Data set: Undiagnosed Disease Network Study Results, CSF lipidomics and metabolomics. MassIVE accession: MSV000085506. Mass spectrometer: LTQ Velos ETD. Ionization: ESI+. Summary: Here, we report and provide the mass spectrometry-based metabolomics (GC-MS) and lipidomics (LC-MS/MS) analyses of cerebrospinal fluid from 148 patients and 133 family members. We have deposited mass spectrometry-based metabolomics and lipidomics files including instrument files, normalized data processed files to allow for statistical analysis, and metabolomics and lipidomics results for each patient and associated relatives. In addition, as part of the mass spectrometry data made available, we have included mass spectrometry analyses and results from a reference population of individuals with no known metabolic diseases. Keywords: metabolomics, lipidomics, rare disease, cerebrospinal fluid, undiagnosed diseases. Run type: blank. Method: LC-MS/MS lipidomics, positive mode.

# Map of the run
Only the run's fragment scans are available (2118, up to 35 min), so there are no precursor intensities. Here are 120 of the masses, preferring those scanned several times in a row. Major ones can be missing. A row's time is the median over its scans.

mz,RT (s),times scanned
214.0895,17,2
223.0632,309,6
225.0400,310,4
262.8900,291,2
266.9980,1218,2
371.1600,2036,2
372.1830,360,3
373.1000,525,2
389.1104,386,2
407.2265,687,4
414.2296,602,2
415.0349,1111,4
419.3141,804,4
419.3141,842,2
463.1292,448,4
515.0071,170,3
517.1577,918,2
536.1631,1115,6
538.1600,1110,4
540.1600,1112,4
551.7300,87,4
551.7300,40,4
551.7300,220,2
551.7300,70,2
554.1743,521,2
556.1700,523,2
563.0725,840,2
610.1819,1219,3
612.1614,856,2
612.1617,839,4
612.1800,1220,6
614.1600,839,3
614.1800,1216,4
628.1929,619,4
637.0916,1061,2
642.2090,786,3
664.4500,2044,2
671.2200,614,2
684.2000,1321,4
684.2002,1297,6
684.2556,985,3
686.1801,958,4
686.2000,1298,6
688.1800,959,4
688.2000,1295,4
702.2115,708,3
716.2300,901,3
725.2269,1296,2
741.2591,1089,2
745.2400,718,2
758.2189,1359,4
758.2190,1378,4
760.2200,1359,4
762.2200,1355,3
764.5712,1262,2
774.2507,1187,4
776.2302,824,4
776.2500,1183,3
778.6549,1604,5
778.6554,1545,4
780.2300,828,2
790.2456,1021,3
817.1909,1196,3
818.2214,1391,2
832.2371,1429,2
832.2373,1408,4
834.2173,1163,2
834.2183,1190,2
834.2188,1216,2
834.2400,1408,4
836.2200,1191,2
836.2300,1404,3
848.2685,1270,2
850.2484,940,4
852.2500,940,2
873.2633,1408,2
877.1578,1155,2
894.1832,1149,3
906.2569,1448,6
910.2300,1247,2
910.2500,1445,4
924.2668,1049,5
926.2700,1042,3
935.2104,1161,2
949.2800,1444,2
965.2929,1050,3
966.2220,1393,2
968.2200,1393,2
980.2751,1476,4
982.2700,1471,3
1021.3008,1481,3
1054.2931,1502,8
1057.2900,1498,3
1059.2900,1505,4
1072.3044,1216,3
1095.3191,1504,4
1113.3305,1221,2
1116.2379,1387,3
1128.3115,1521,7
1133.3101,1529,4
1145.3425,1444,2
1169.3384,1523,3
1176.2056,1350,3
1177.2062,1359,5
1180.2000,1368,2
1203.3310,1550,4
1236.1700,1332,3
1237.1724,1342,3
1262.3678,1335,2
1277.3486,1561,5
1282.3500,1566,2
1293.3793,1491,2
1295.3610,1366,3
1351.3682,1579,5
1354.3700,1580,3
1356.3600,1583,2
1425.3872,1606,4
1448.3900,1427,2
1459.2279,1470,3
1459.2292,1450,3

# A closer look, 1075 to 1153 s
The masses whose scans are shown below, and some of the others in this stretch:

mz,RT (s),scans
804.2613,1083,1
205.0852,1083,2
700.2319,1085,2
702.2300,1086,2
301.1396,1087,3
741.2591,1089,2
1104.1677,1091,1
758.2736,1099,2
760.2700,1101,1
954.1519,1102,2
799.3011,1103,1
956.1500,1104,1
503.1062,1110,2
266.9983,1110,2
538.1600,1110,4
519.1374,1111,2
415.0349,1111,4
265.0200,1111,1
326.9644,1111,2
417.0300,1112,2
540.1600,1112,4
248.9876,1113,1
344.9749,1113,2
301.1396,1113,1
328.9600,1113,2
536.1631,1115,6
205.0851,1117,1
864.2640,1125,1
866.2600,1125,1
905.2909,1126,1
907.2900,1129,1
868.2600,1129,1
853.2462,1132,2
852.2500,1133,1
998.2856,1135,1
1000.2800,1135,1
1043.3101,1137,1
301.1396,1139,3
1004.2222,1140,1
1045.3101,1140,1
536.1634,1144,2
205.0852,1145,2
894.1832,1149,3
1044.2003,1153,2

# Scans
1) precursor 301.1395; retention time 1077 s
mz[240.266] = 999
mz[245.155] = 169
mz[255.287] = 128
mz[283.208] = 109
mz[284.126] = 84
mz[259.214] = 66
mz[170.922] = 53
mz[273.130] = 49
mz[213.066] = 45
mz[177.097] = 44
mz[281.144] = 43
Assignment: Tentative composition C16H22NaO4+. Another ion of the same compound would help confirm this.

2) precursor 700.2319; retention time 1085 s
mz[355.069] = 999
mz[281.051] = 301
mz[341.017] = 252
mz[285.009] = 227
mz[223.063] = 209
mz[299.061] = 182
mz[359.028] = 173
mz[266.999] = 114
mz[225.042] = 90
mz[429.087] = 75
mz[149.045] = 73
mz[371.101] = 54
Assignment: No confident formula. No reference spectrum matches. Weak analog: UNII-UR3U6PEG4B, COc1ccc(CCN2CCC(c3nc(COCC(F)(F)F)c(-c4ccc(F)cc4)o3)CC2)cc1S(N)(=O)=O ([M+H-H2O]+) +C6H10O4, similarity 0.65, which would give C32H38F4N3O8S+.

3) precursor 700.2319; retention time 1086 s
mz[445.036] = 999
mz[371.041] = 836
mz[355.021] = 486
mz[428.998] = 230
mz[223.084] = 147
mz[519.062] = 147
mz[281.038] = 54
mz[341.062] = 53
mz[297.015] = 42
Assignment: Likely siloxane background ion. This scan alone may not settle the call. Estimated probability 0.93.

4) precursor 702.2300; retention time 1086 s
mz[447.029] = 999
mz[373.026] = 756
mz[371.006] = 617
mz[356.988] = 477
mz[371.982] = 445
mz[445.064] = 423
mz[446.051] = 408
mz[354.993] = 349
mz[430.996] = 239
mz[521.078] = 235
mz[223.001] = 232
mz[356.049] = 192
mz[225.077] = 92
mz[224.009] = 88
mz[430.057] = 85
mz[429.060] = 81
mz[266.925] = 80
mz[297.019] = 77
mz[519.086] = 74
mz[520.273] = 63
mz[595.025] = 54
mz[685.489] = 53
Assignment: Likely siloxane background ion. This scan alone may not settle the call. Estimated probability 0.93.

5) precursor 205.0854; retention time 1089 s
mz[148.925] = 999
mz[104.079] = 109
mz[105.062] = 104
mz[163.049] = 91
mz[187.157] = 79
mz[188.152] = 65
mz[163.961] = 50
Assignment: Tentative composition C12H13O3+. This scan alone may not settle the call. Some main peaks are unassigned, so the spectrum may be mixed.

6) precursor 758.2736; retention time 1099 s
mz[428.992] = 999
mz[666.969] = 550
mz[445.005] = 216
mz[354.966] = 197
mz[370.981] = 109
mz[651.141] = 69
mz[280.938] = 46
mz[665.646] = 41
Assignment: Likely siloxane background ion. This scan alone may not settle the call. Estimated probability 0.93.

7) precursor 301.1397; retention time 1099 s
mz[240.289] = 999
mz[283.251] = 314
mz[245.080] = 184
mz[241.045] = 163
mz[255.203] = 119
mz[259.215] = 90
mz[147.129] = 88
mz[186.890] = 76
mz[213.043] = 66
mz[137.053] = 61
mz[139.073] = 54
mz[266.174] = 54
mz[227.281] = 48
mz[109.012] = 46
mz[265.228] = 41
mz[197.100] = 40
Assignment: Tentative composition C16H22NaO4+. Another ion of the same compound would help confirm this.

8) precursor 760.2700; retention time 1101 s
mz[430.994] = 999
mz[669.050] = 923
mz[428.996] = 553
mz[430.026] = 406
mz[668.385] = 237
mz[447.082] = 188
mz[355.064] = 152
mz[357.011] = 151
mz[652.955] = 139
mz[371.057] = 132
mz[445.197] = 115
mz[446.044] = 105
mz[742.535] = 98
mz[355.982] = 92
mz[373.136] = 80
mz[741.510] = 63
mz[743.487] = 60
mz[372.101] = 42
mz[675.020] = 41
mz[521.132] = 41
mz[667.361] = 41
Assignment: Likely siloxane background ion. This scan alone may not settle the call. Estimated probability 0.93.

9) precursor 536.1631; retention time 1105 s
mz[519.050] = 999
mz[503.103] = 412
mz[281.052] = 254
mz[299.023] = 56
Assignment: Likely siloxane background ion. This scan alone may not settle the call. Estimated probability 0.93.

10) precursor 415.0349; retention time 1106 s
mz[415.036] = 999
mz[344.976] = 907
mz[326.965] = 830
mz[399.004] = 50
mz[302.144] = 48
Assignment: Likely inorganic or metal-containing ion. Estimated probability 0.80.

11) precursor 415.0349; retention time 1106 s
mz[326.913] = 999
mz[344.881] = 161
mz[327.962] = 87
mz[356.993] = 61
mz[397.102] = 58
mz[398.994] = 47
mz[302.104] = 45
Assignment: Likely inorganic or metal-containing ion. This scan alone may not settle the call. Estimated probability 0.78.

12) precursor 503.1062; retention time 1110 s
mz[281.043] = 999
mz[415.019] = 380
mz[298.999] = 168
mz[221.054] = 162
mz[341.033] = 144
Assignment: Likely siloxane background ion. This scan alone may not settle the call. Estimated probability 0.93.

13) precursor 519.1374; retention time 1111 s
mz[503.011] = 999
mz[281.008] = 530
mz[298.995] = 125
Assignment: Likely siloxane background ion. This scan alone may not settle the call. Estimated probability 0.93.

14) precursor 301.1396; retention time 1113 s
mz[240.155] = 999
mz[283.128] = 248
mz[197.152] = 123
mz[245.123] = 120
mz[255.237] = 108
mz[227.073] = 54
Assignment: Tentative composition C16H22NaO4+. Another ion of the same compound would help confirm this.

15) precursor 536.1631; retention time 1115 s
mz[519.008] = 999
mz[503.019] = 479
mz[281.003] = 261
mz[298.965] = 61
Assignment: Likely siloxane background ion. This scan alone may not settle the call. Estimated probability 0.93.

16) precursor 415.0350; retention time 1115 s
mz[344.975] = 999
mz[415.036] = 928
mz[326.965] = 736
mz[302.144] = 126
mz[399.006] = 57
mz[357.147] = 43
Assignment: Likely inorganic or metal-containing ion. Estimated probability 0.80.

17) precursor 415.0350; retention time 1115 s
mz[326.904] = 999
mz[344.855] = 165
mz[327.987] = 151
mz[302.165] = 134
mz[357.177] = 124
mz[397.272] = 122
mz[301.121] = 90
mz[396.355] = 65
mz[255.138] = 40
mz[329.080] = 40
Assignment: Likely inorganic or metal-containing ion. This scan alone may not settle the call. Estimated probability 0.78.

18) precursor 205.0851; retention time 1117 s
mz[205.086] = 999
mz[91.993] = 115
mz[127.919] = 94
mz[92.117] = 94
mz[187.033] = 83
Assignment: Tentative composition C12H13O3+. This scan alone may not settle the call.

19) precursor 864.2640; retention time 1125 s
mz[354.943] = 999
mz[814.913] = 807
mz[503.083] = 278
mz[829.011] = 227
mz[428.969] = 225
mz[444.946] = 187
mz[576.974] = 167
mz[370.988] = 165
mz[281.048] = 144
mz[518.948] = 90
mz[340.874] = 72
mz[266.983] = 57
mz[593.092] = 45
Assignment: Likely siloxane background ion. This scan alone may not settle the call. Estimated probability 0.93.

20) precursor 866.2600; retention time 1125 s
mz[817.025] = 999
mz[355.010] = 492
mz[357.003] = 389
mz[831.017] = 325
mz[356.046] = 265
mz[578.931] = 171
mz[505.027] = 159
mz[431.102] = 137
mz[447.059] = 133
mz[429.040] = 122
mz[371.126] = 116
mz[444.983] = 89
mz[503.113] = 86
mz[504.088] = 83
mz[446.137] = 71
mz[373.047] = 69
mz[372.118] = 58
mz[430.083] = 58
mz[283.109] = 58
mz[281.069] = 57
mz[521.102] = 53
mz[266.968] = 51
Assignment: Likely siloxane background ion. This scan alone may not settle the call. Estimated probability 0.85.

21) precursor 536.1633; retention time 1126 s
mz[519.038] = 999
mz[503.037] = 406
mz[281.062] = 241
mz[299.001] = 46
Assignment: Likely siloxane background ion. This scan alone may not settle the call. Estimated probability 0.93.

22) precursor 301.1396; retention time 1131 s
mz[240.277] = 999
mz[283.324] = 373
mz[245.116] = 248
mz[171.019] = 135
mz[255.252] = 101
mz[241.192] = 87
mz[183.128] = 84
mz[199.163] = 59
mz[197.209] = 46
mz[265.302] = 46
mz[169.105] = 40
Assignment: Ion formula C16H22NaO4+; adduct and structure open. Another ion of the same compound would help confirm this.

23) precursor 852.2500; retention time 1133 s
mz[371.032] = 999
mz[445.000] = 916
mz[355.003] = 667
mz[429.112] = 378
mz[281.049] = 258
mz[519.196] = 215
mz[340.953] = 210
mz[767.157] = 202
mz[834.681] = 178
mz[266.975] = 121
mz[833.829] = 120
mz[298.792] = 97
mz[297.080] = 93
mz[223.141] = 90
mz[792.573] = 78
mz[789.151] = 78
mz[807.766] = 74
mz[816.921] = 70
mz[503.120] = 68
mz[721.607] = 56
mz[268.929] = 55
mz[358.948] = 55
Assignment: Likely siloxane background ion. This scan alone may not settle the call. Estimated probability 0.93.

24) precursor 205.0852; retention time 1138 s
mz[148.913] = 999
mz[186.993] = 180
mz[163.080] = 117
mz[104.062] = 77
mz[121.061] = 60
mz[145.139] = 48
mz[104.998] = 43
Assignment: Ion formula C12H13O3+; adduct and structure open. This scan alone may not settle the call. Some main peaks are unassigned, so the spectrum may be mixed.

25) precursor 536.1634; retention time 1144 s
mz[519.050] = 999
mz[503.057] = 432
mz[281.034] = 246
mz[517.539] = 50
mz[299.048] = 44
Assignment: Likely siloxane background ion. This scan alone may not settle the call. Estimated probability 0.93.

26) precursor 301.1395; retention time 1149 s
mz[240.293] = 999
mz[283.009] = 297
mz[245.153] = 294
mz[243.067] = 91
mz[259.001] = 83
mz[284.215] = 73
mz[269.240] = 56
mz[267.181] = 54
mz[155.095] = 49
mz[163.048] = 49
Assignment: Ion formula C16H22NaO4+; adduct and structure open. Another ion of the same compound would help confirm this.

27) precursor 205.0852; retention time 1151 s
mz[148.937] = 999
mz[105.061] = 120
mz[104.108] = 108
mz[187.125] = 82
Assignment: Tentative composition C12H13O3+. This scan alone may not settle the call. Some main peaks are unassigned, so the spectrum may be mixed.

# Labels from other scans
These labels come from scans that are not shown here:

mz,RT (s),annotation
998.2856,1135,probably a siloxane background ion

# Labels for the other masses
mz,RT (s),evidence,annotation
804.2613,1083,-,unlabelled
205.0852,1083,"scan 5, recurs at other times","tentatively C12H13O3+ (the spectrum may be mixed) (perhaps background, or a peak's tail)"
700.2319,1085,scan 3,probably a siloxane background ion
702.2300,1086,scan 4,probably a siloxane background ion
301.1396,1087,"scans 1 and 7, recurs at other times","tentatively C16H22NaO4+ (perhaps background, or a peak's tail)"
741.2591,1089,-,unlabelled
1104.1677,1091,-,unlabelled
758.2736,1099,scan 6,probably a siloxane background ion
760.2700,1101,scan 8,probably a siloxane background ion
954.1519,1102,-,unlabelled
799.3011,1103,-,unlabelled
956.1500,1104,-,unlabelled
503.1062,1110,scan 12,probably a siloxane background ion
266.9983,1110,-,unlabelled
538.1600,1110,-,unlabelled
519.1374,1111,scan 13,probably a siloxane background ion
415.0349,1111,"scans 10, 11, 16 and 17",probably an inorganic or metal-containing ion
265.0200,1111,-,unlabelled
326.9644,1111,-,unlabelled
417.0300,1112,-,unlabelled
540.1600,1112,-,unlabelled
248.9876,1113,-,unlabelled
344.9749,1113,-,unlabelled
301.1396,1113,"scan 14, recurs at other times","tentatively C16H22NaO4+ (perhaps background, or a peak's tail)"
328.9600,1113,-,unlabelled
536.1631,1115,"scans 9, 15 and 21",probably a siloxane background ion
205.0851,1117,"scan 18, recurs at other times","tentatively C12H13O3+ (perhaps background, or a peak's tail)"
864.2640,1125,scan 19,probably a siloxane background ion
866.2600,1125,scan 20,probably a siloxane background ion
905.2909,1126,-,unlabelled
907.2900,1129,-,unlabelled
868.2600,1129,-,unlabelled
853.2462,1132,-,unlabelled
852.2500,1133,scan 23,probably a siloxane background ion
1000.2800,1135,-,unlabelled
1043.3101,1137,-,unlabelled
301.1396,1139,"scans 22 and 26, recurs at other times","probably C16H22NaO4+ (perhaps background, or a peak's tail)"
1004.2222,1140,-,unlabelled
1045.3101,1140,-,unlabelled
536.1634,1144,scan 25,probably a siloxane background ion
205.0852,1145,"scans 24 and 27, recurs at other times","probably C12H13O3+ (the spectrum may be mixed) (perhaps background, or a peak's tail)"
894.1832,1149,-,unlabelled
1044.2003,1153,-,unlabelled